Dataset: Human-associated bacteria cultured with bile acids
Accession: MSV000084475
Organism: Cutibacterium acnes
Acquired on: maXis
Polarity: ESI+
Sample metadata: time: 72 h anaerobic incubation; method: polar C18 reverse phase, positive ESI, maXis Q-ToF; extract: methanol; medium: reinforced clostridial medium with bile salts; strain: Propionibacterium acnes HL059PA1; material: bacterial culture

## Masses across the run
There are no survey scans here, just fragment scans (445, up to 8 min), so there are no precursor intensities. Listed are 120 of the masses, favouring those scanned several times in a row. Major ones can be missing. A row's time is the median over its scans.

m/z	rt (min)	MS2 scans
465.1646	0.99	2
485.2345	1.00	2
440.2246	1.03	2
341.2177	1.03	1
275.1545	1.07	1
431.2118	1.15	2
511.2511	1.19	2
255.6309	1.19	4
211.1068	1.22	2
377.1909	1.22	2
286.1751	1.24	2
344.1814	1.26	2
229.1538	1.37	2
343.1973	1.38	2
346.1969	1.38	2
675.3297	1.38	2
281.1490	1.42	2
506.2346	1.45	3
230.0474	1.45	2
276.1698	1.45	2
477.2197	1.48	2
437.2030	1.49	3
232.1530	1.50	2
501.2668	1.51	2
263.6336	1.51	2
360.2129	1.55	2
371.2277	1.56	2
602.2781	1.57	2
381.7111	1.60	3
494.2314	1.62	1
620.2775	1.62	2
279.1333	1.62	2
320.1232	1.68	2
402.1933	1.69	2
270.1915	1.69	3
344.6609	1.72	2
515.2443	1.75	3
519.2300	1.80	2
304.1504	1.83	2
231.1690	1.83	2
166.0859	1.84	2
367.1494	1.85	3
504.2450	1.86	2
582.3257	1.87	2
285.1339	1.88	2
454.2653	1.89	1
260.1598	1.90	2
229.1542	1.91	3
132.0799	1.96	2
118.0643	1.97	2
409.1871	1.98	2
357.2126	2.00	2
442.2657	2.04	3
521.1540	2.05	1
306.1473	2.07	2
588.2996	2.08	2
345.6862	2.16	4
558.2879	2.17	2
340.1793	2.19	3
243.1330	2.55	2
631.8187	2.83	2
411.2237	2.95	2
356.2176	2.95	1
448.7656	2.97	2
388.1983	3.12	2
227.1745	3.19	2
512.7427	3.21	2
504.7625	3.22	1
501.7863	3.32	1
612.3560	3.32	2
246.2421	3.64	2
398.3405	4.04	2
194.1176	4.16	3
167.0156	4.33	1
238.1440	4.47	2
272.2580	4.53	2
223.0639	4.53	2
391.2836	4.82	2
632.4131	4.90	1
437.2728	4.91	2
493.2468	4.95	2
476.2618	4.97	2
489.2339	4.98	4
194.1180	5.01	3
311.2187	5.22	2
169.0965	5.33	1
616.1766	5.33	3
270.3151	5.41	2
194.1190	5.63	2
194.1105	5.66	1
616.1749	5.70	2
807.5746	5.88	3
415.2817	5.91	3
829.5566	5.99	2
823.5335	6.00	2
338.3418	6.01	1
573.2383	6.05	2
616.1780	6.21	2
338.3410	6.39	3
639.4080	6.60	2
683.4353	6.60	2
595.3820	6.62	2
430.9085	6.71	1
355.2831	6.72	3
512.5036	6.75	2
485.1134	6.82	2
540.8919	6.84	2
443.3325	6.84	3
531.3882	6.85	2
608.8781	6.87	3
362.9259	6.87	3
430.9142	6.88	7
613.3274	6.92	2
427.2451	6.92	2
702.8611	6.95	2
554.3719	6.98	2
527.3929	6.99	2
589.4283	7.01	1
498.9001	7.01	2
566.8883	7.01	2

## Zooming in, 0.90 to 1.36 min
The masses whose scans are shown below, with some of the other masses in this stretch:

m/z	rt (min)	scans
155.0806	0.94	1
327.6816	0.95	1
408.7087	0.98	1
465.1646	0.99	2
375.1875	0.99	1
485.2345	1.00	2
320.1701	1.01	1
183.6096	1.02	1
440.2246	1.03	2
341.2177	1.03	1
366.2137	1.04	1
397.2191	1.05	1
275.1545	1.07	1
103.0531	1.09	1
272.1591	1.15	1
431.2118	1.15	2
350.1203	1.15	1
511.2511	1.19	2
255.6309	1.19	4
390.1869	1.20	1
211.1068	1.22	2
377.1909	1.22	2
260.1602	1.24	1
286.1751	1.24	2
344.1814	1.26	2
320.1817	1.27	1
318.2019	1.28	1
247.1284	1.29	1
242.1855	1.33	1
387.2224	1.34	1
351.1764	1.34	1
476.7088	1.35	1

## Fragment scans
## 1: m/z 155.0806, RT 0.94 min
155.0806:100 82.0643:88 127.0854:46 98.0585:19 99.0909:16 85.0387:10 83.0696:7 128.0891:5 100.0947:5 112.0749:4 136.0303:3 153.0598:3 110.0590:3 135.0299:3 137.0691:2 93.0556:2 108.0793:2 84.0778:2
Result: Composition C7H11N2O2+; not identified further. This scan alone may not settle the call.
Assigned peaks: m/z 155.0806 C7H11N2O2+ (precursor); m/z 112.0749 C6H10NO+ (HNCO lost); m/z 99.0909 C5H11N2+ (C2O2 lost); m/z 85.0387 C3H5N2O+ (C4H6O lost); m/z 82.0643 C5H8N+ (C2H3NO2 lost)
Possible structures for C7H10N2O2 [M+H]+ (probability): Cyclo-prolylglycine, O=C1NCC(=O)N2CCCC12 32%; 3-prop-2-enylpiperazine-2,5-dione, C=CCC1NC(=O)CNC1=O 5%; 3,9-diazabicyclo[3.3.1]nonane-2,4-dione, O=C1NC(=O)C2CCCC1N2 4%; something else 59%

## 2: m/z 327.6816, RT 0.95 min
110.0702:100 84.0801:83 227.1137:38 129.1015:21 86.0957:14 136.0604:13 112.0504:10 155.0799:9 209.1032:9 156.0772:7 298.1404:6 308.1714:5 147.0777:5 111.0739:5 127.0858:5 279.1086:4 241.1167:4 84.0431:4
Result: Low-mass fragments fit 86.0957 C5H12N+, 84.0801 C5H10N+. No formula scored well. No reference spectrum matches.

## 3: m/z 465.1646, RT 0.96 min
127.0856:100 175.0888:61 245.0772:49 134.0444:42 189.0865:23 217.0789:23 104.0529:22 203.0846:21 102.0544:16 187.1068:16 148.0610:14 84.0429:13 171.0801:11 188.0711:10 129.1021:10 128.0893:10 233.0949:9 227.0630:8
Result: C17H29N4O9S+; most likely C17H28N4O9S as [M+H]+. No structure assigned. Class: Polypeptides.
Assigned peaks: m/z 245.0772 C9H13N2O6+; m/z 189.0865 C7H13N2O4+; m/z 188.0711 C11H10NO2+; m/z 187.1068 C8H15N2O3+; m/z 171.0801 C12H11O+; m/z 148.0610 C5H10NO4+; m/z 134.0444 C4H8NO4+; m/z 129.1021 C6H13N2O+; m/z 104.0529 C4H10NS+; m/z 102.0544 C4H8NO2+
Possible structures for C17H28N4O9S [M+H]+ (probability): CSCCC(NC(=O)C(C)N)C(=O)NC(CCC(=O)O)C(=O)NC(CC(=O)O)C(=O)O (in silico) 22%; something else 78%

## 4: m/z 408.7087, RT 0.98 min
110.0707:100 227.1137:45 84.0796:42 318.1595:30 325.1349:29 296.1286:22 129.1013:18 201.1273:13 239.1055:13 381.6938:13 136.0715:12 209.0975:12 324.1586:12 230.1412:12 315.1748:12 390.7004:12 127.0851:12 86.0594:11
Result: Low-mass fragments fit 110.0707 C5H8N3+, 86.0594 C4H8NO+. No formula scored well. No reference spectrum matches.

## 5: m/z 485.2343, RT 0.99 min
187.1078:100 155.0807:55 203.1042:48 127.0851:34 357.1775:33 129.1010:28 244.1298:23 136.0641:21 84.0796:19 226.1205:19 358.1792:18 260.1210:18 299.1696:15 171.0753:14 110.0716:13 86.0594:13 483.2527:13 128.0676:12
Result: Ion formula probably C20H33N6O8+. This scan alone may not settle the call.
Assigned peaks: m/z 357.1775 C15H25N4O6+; m/z 260.1210 C5H18N5O7+; m/z 244.1298 C10H18N3O4+; m/z 203.1042 C9H11N6+; m/z 187.1078 C8H15N2O3+; m/z 171.0753 C5H9N5O2+•; m/z 155.0807 C7H11N2O2+; m/z 136.0641 C7H8N2O+•; m/z 110.0716 C5H8N3+; m/z 86.0594 C4H8NO+

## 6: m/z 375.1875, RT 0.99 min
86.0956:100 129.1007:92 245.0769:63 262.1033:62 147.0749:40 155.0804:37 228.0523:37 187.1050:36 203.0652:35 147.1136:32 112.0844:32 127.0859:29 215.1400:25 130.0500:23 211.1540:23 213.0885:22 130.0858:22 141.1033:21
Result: C15H27N4O7+; most likely C15H26N4O7 as [M+H]+. No structure assigned. This scan alone may not settle the call.
Assigned peaks: m/z 262.1033 C9H16N3O6+; m/z 245.0769 C9H13N2O6+; m/z 228.0523 C12H8N2O3+•; m/z 215.1400 C10H19N2O3+; m/z 213.0885 C12H11N3O+•; m/z 203.0652 C7H11N2O5+; m/z 147.1136 C6H15N2O2+; m/z 130.0858 C6H12NO2+; m/z 130.0500 C5H8NO3+; m/z 127.0859 C6H11N2O+; m/z 86.0956 C5H12N+
Possible structures for C15H26N4O7 [M+H]+ (probability): Leu-Asn-Glu, CC(C)CC(N)C(=O)NC(CC(N)=O)C(=O)NC(CCC(=O)O)C(=O)O 7%; Ile-Asn-Glu, CCC(C)C(N)C(=O)NC(CC(N)=O)C(=O)NC(CCC(=O)O)C(=O)O 6%; something else 87%

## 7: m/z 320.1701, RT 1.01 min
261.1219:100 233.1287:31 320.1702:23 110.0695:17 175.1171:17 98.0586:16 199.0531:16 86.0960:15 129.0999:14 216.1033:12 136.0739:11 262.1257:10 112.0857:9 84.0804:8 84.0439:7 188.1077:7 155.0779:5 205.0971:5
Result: [M+H]+ of C15H21N5O3; a weak lead is N=C(N)NCCCC1NC(=O)C(Cc2ccc(O)cc2)NC1=O or something close to it.
Assigned peaks: m/z 320.1702 C15H22N5O3+ (precursor); m/z 233.1287 C13H17N2O2+ (C2H5N3O lost); m/z 205.0971 C11H13N2O2+; m/z 188.1077 C12H14NO+; m/z 136.0739 C6H8N4+•; m/z 86.0960 C5H12N+; m/z 84.0804 C5H10N+; m/z 84.0439 C4H6NO+

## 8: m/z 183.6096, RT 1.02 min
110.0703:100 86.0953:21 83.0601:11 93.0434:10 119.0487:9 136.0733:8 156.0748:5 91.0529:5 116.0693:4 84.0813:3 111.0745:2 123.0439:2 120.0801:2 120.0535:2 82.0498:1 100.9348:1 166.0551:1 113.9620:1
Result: No formula scored well. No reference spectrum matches.

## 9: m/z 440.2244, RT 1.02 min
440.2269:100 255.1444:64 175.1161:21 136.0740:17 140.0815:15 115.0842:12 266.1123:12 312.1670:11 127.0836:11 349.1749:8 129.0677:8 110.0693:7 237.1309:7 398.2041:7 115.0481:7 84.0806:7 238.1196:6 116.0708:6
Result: C18H30N7O6+; most likely C18H29N7O6 as [M+H]+. No structure assigned. Class: Polypeptides. This scan alone may not settle the call.
Assigned peaks: m/z 440.2269 C18H30N7O6+ (precursor); m/z 398.2041 C17H28N5O6+ (CH2N2 lost); m/z 349.1749 C16H23N5O4+•; m/z 312.1670 C13H22N5O4+; m/z 255.1444 C11H19N4O3+; m/z 237.1309 C6H17N6O4+; m/z 140.0815 C6H10N3O+; m/z 136.0740 C6H8N4+•; m/z 116.0708 C5H10NO2+; m/z 84.0806 C5H10N+
Possible structures for C18H29N7O6 [M+H]+ (probability): N=C(N)NCCCC(NC(=O)C1CCCN1C(=O)CNC(=O)C1CCC(=O)N1)C(=O)O (in silico) 13%; something else 87%

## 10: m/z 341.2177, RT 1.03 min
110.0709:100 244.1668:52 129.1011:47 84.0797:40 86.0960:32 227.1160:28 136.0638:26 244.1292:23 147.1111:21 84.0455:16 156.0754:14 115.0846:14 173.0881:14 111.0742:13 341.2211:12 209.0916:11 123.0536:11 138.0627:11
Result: [M+H]+ of C16H28N4O4; a weak lead is prolylprolyllysine, NCCCCC(NC(=O)C1CCCN1C(=O)C1CCCN1)C(=O)O or something close to it. This scan alone may not settle the call.
Assigned peaks: m/z 341.2211 C16H29N4O4+ (precursor); m/z 244.1292 C10H18N3O4+ (C6H11N lost); m/z 227.1160 C11H17NO4+•; m/z 209.0916 C10H13N2O3+; m/z 136.0638 C7H8N2O+•; m/z 110.0709 C5H8N3+; m/z 86.0960 C5H12N+
Possible structures for C16H28N4O4 [M+H]+ (probability): prolylprolyllysine, NCCCCC(NC(=O)C1CCCN1C(=O)C1CCCN1)C(=O)O 32%; something else 68%

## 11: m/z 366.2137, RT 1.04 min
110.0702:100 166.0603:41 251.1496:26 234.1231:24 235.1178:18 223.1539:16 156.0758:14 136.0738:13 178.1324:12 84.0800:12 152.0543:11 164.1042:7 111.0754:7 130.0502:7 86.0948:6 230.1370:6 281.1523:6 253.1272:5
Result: Composition C17H28N5O4+; not identified further.
Assigned peaks: m/z 251.1496 C12H19N4O2+; m/z 235.1178 C11H15N4O2+; m/z 234.1231 C12H16N3O2+; m/z 166.0603 C7H8N3O2+; m/z 156.0758 C6H10N3O2+; m/z 130.0502 C5H8NO3+; m/z 84.0800 C5H10N+

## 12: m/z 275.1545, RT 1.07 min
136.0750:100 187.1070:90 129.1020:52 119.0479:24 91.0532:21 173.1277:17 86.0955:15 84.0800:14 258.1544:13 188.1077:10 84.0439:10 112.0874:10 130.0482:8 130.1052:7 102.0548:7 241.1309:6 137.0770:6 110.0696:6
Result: Low-mass fragments fit 102.0548 C4H8NO2+, 86.0955 C5H12N+, 84.0800 C5H10N+, 84.0439 C4H6NO+. No formula scored well. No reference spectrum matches.

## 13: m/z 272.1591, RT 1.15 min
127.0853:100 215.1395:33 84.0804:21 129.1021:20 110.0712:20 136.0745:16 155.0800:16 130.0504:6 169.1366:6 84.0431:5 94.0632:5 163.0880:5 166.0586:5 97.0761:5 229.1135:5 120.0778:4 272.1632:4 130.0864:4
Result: Ion formula probably C12H22N3O4+. This scan alone may not settle the call.

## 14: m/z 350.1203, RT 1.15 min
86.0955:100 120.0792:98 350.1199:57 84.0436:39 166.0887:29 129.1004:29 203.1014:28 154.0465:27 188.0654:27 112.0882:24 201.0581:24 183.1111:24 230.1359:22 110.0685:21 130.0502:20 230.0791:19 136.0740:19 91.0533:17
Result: Ion formula probably C15H21NNaO7+. This scan alone may not settle the call.
Assigned peaks: m/z 350.1199 C15H21NNaO7+ (precursor); m/z 230.0791 C11H13NNaO3+; m/z 154.0465 C5H9NNaO3+; m/z 136.0740 C6H11NNaO+; m/z 130.0502 C5H8NO3+; m/z 120.0792 C6H11NNa+; m/z 91.0533 C7H7+; m/z 86.0955 C5H12N+; m/z 84.0436 C4H6NO+

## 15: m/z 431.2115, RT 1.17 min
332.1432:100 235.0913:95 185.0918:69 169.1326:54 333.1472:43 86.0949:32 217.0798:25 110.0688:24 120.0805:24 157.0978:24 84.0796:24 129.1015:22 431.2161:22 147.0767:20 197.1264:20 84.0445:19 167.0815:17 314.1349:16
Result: C18H31N4O8+; most likely C18H30N4O8 as [M+H]+. No structure assigned. Class: Polypeptides.
Assigned peaks: m/z 431.2161 C18H31N4O8+ (precursor); m/z 332.1432 C13H22N3O7+ (C5H9NO lost); m/z 314.1349 C13H20N3O6+; m/z 235.0913 C8H15N2O6+; m/z 185.0918 C8H13N2O3+; m/z 169.1326 C9H17N2O+; m/z 167.0815 C8H11N2O2+; m/z 157.0978 C7H13N2O2+; m/z 147.0767 C5H11N2O3+; m/z 129.1015 C6H13N2O+; m/z 120.0805 C8H10N+; m/z 84.0445 C4H6NO+
Possible structures for C18H30N4O8 [M+H]+ (probability): CC(C)C(N)C(=O)N1CCCC1C(=O)NC(CO)C(=O)NC(CCC(=O)O)C(=O)O (in silico) 19%; something else 81%

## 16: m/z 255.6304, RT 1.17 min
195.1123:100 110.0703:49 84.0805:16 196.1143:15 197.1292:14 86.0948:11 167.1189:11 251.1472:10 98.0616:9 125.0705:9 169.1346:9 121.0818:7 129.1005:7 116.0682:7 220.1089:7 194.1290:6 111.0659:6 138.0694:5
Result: No formula scored well. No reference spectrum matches.

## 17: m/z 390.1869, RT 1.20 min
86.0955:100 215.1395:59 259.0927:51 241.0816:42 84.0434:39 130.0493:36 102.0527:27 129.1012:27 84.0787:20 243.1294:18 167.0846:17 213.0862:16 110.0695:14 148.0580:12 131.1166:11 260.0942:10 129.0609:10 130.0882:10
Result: [M+H]+ of C16H27N3O8; a weak lead is Glu-Leu-Glu, CC(C)CC(NC(=O)C(N)CCC(=O)O)C(=O)NC(CCC(=O)O)C(=O)O or something close to it. Class: Polypeptides. This scan alone may not settle the call.
Assigned peaks: m/z 259.0927 C10H15N2O6+; m/z 241.0816 C10H13N2O5+; m/z 215.1395 C10H19N2O3+; m/z 213.0862 C9H13N2O4+; m/z 167.0846 C13H11+; m/z 130.0493 C5H8NO3+; m/z 129.1012 C6H13N2O+; m/z 86.0955 C5H12N+

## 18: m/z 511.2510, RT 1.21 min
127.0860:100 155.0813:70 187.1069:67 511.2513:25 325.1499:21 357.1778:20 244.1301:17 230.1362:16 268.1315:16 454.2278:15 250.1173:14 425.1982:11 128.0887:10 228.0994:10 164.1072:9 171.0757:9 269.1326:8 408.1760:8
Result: [M+H]+ of C22H34N6O8; a weak lead is CC(NC(=O)C1CCCN1C(=O)CNC(=O)C1CC(O)CN1C(=O)C1CCCN1C(=O)CN)C(=O)O or something close to it.
Assigned peaks: m/z 511.2513 C22H35N6O8+ (precursor); m/z 454.2278 C20H32N5O7+ (C2H3NO lost); m/z 408.1760 C19H26N3O7+; m/z 357.1778 C15H25N4O6+; m/z 325.1499 C14H21N4O5+; m/z 244.1301 C10H18N3O4+; m/z 187.1069 C8H15N2O3+; m/z 171.0757 C7H11N2O3+; m/z 164.1072 C10H14NO+; m/z 155.0813 C7H11N2O2+; m/z 127.0860 C6H11N2O+

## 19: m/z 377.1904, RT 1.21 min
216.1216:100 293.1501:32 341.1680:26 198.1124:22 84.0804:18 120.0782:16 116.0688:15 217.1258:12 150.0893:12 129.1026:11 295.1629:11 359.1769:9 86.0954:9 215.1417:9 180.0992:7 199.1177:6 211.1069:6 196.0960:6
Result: C16H29N2O8+; most likely C16H28N2O8 as [M+H]+. No structure assigned.

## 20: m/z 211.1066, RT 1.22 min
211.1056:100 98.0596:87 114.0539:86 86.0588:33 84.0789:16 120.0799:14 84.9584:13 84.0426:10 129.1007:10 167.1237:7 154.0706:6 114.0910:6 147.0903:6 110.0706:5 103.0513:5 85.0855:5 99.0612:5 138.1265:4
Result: Low-mass fragments fit 120.0799 C8H10N+. No formula scored well. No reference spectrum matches.

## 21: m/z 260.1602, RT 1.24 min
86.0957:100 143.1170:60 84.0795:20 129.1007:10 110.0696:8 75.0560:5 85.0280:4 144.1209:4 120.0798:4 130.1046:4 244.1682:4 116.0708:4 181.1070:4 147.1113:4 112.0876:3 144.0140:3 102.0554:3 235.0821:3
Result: C11H22N3O4+; most likely C11H21N3O4 as [M+H]+. No structure assigned. Class: Carboxylic acids and derivatives.
Assigned peaks: m/z 143.1170 C7H15N2O+; m/z 120.0798 C8H10N+; m/z 86.0957 C5H12N+; m/z 85.0280 C4H5O2+; m/z 75.0560 C2H7N2O+
Possible structures for C11H21N3O4 [M+H]+ (probability): Gly-Ile-Ala, CCC(C)C(NC(=O)CN)C(=O)NC(C)C(=O)O 9%; Gly-Ala-Ile, CCC(C)C(NC(=O)C(C)NC(=O)CN)C(=O)O 6%; Ala-Gly-Ile, CCC(C)C(NC(=O)CNC(=O)C(C)N)C(=O)O 4%; Gly-Leu-Ala, CC(C)CC(NC(=O)CN)C(=O)NC(C)C(=O)O 3%; something else 78%

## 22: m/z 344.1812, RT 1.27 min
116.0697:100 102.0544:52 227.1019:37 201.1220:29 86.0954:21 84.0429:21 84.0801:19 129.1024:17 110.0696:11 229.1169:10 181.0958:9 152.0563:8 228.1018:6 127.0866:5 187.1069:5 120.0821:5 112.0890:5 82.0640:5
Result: C15H26N3O6+; most likely C15H25N3O6 as [M+H]+. No structure assigned. Class: Carboxylic acids and derivatives.
Assigned peaks: m/z 229.1169 C10H17N2O4+; m/z 228.1018 C14H14NO2+; m/z 227.1019 C10H15N2O4+; m/z 187.1069 C8H15N2O3+; m/z 152.0563 C4H10NO5+; m/z 129.1024 C6H13N2O+; m/z 127.0866 C6H11N2O+; m/z 116.0697 C5H10NO2+; m/z 102.0544 C4H8NO2+; m/z 84.0801 C5H10N+
Possible structures for C15H25N3O6 [M+H]+ (probability): Glu-Val-Pro, CC(C)C(NC(=O)C(N)CCC(=O)O)C(=O)N1CCCC1C(=O)O 47%; Val-Glu-Pro, CC(C)C(N)C(=O)NC(CCC(=O)O)C(=O)N1CCCC1C(=O)O 3%; something else 50%

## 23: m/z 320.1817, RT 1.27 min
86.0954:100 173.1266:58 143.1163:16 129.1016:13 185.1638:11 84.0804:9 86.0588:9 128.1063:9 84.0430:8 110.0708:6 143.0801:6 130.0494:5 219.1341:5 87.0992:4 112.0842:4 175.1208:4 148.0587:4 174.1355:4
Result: Composition C13H26N3O6+; not identified further. This scan alone may not settle the call.

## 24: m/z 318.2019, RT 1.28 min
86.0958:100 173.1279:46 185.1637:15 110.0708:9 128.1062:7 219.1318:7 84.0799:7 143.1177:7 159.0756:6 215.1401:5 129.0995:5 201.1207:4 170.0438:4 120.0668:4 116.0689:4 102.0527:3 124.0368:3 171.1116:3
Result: C14H28N3O5+; most likely C14H27N3O5 as [M+H]+. No structure assigned.
Assigned peaks: m/z 215.1401 C10H19N2O3+; m/z 185.1637 C10H21N2O+; m/z 173.1279 C8H17N2O2+; m/z 170.0438 C7H8NO4+; m/z 159.0756 C6H11N2O3+; m/z 143.1177 C7H15N2O+; m/z 128.1062 C7H14NO+; m/z 110.0708 C5H8N3+; m/z 86.0958 C5H12N+; m/z 84.0799 C5H10N+
Possible structures for C14H27N3O5 [M+H]+ (probability): Val-Leu-Ser, CC(C)CC(NC(=O)C(N)C(C)C)C(=O)NC(CO)C(=O)O 7%; Leu-Ser-Val, CC(C)CC(N)C(=O)NC(CO)C(=O)NC(C(=O)O)C(C)C 4%; Ser-Leu-Val, CC(C)CC(NC(=O)C(N)CO)C(=O)NC(C(=O)O)C(C)C 4%; Val-Ile-Ser, CCC(C)C(NC(=O)C(N)C(C)C)C(=O)NC(CO)C(=O)O 3%; something else 82%

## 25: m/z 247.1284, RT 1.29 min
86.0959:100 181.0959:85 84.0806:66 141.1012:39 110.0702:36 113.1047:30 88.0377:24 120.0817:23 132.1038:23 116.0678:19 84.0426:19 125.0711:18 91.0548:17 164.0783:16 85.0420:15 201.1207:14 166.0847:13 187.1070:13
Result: Composition C10H19N2O5+; not identified further. This scan alone may not settle the call.

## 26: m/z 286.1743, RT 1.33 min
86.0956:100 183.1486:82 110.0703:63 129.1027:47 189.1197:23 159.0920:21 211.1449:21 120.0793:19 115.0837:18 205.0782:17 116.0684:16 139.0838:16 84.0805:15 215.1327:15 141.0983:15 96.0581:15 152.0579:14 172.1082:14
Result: C13H24N3O4+; most likely C13H23N3O4 as [M+H]+. No structure assigned. This scan alone may not settle the call.
Assigned peaks: m/z 211.1449 C11H19N2O2+ (C2H5NO2 lost); m/z 183.1486 C10H19N2O+; m/z 172.1082 C7H14N3O2+; m/z 159.0920 C10H11N2+; m/z 152.0579 C7H8N2O2+•; m/z 129.1027 C6H13N2O+; m/z 110.0703 C5H8N3+; m/z 86.0956 C5H12N+; m/z 84.0805 C5H10N+
Possible structures for C13H23N3O4 [M+H]+ (probability): Gly-Leu-Pro, CC(C)CC(NC(=O)CN)C(=O)N1CCCC1C(=O)O 11%; CC(C)CC(N)C(=O)NCC(=O)N1CCCC1C(=O)O 9%; Gly-Ile-Pro, CCC(C)C(NC(=O)CN)C(=O)N1CCCC1C(=O)O 8%; Ala-Val-Pro, CC(N)C(=O)NC(C(=O)N1CCCC1C(=O)O)C(C)C 8%; Ile-Gly-Pro, CCC(C)C(N)C(=O)NCC(=O)N1CCCC1C(=O)O 7%; something else 57%

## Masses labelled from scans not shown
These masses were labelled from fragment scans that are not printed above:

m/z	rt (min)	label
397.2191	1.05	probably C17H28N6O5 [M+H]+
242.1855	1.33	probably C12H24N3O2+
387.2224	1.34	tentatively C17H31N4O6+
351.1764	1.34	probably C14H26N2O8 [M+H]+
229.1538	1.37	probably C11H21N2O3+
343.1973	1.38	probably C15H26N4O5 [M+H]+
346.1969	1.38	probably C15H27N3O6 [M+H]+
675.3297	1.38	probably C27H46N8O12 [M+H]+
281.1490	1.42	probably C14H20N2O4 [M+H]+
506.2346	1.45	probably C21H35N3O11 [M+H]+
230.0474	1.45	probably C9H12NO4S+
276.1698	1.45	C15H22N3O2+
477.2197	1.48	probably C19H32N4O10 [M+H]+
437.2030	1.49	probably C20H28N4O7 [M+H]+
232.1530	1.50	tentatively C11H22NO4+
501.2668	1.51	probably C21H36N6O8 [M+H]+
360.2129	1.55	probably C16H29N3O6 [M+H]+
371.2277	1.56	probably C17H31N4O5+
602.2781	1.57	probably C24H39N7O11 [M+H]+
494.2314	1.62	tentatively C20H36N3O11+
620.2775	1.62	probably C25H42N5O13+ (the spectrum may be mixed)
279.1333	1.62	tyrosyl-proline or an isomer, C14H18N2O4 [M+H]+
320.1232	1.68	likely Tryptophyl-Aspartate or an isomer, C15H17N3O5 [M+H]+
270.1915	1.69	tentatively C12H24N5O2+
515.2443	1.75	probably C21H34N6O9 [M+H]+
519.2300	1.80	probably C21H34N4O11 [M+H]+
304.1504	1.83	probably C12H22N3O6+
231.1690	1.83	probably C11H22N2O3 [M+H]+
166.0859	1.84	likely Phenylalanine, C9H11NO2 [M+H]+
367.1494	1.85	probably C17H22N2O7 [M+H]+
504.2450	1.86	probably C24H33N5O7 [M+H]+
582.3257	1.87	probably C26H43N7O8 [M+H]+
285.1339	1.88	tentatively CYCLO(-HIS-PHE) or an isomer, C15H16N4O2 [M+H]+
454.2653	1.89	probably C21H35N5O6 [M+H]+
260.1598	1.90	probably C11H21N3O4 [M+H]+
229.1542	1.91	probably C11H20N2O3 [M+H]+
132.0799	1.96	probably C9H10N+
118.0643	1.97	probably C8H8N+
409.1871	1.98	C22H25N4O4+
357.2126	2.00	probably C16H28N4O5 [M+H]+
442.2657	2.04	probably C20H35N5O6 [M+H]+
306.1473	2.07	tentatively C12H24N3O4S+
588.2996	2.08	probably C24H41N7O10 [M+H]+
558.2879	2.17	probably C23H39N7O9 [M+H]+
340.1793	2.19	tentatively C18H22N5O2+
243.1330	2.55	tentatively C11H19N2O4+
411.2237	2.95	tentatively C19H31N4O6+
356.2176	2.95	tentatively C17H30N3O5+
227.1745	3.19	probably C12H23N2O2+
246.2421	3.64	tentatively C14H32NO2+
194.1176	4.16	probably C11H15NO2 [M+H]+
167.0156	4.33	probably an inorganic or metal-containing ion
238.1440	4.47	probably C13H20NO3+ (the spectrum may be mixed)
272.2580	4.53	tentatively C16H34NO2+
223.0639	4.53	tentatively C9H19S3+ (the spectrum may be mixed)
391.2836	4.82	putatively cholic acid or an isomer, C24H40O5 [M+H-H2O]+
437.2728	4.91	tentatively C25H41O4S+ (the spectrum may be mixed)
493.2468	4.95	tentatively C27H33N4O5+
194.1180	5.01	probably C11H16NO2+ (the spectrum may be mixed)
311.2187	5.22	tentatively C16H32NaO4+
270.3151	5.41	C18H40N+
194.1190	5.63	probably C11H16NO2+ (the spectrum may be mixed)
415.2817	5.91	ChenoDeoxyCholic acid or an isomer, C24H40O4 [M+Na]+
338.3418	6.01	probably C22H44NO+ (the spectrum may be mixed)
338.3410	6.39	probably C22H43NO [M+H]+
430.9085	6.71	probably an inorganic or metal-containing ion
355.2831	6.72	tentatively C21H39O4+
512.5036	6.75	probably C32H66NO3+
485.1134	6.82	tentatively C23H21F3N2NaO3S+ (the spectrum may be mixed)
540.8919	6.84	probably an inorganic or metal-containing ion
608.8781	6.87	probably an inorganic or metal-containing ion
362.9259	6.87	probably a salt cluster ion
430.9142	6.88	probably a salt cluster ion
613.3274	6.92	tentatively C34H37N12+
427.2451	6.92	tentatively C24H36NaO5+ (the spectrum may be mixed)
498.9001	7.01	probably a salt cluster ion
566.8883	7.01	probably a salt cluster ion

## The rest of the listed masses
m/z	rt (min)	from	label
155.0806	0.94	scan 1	probably C7H11N2O2+
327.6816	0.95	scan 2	unlabelled
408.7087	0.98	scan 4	unlabelled
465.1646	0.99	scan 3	probably C17H28N4O9S [M+H]+
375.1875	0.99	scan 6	probably C15H26N4O7 [M+H]+
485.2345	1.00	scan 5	tentatively C20H33N6O8+
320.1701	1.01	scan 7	tentatively N=C(N)NCCCC1NC(=O)C(Cc2ccc(O)cc2)NC1=O or an isomer, C15H21N5O3 [M+H]+
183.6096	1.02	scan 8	unlabelled
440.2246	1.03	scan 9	probably C18H29N7O6 [M+H]+
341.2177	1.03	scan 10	tentatively prolylprolyllysine or an isomer, C16H28N4O4 [M+H]+
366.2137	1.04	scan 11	C17H28N5O4+
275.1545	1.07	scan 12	unlabelled
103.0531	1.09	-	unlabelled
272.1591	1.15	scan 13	tentatively C12H22N3O4+
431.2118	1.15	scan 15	probably C18H30N4O8 [M+H]+
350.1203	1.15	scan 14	tentatively C15H21NNaO7+
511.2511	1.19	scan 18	tentatively CC(NC(=O)C1CCCN1C(=O)CNC(=O)C1CC(O)CN1C(=O)C1CCCN1C(=O)CN)C(=O)O or an isomer, C22H34N6O8 [M+H]+
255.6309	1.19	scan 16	unlabelled
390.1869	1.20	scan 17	tentatively Glu-Leu-Glu or an isomer, C16H27N3O8 [M+H]+
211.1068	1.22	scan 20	unlabelled
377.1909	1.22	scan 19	probably C16H28N2O8 [M+H]+
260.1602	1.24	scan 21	probably C11H21N3O4 [M+H]+
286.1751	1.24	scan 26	probably C13H23N3O4 [M+H]+
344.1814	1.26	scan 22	probably C15H25N3O6 [M+H]+
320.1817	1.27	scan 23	probably C13H26N3O6+
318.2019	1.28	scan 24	probably C14H27N3O5 [M+H]+
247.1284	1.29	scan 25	probably C10H19N2O5+
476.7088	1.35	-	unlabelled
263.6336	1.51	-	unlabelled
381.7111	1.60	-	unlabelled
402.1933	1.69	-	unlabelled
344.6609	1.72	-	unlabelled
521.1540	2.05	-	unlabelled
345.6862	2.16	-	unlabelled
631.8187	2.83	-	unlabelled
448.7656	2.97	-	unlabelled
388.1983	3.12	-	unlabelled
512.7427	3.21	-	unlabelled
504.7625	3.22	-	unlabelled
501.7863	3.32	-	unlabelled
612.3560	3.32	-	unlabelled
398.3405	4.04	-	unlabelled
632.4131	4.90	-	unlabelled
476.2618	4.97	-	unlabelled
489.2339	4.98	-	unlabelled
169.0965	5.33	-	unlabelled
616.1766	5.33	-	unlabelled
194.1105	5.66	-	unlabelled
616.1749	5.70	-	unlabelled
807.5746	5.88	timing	probably [2M+Na]+ of the molecule that gives 415.2817 (ChenoDeoxyCholic acid or an isomer)
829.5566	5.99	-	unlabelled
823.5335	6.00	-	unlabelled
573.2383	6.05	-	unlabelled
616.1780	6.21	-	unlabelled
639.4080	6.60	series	probably a PEG-type polymer or detergent, one of a series 44.026 Da apart in neutral mass
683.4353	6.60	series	probably a PEG-type polymer or detergent, one of a series 44.026 Da apart in neutral mass
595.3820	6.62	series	probably a PEG-type polymer or detergent, one of a series 44.026 Da apart in neutral mass
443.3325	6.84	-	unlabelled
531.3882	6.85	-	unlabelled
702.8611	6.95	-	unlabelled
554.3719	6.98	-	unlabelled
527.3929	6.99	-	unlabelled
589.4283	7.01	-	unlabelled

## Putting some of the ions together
- At 5.91 min, 2 masses probably come from one molecule, ChenoDeoxyCholic acid or an isomer (C24H40O4): 415.2817 [M+Na]+ and 807.5746 [2M+Na]+.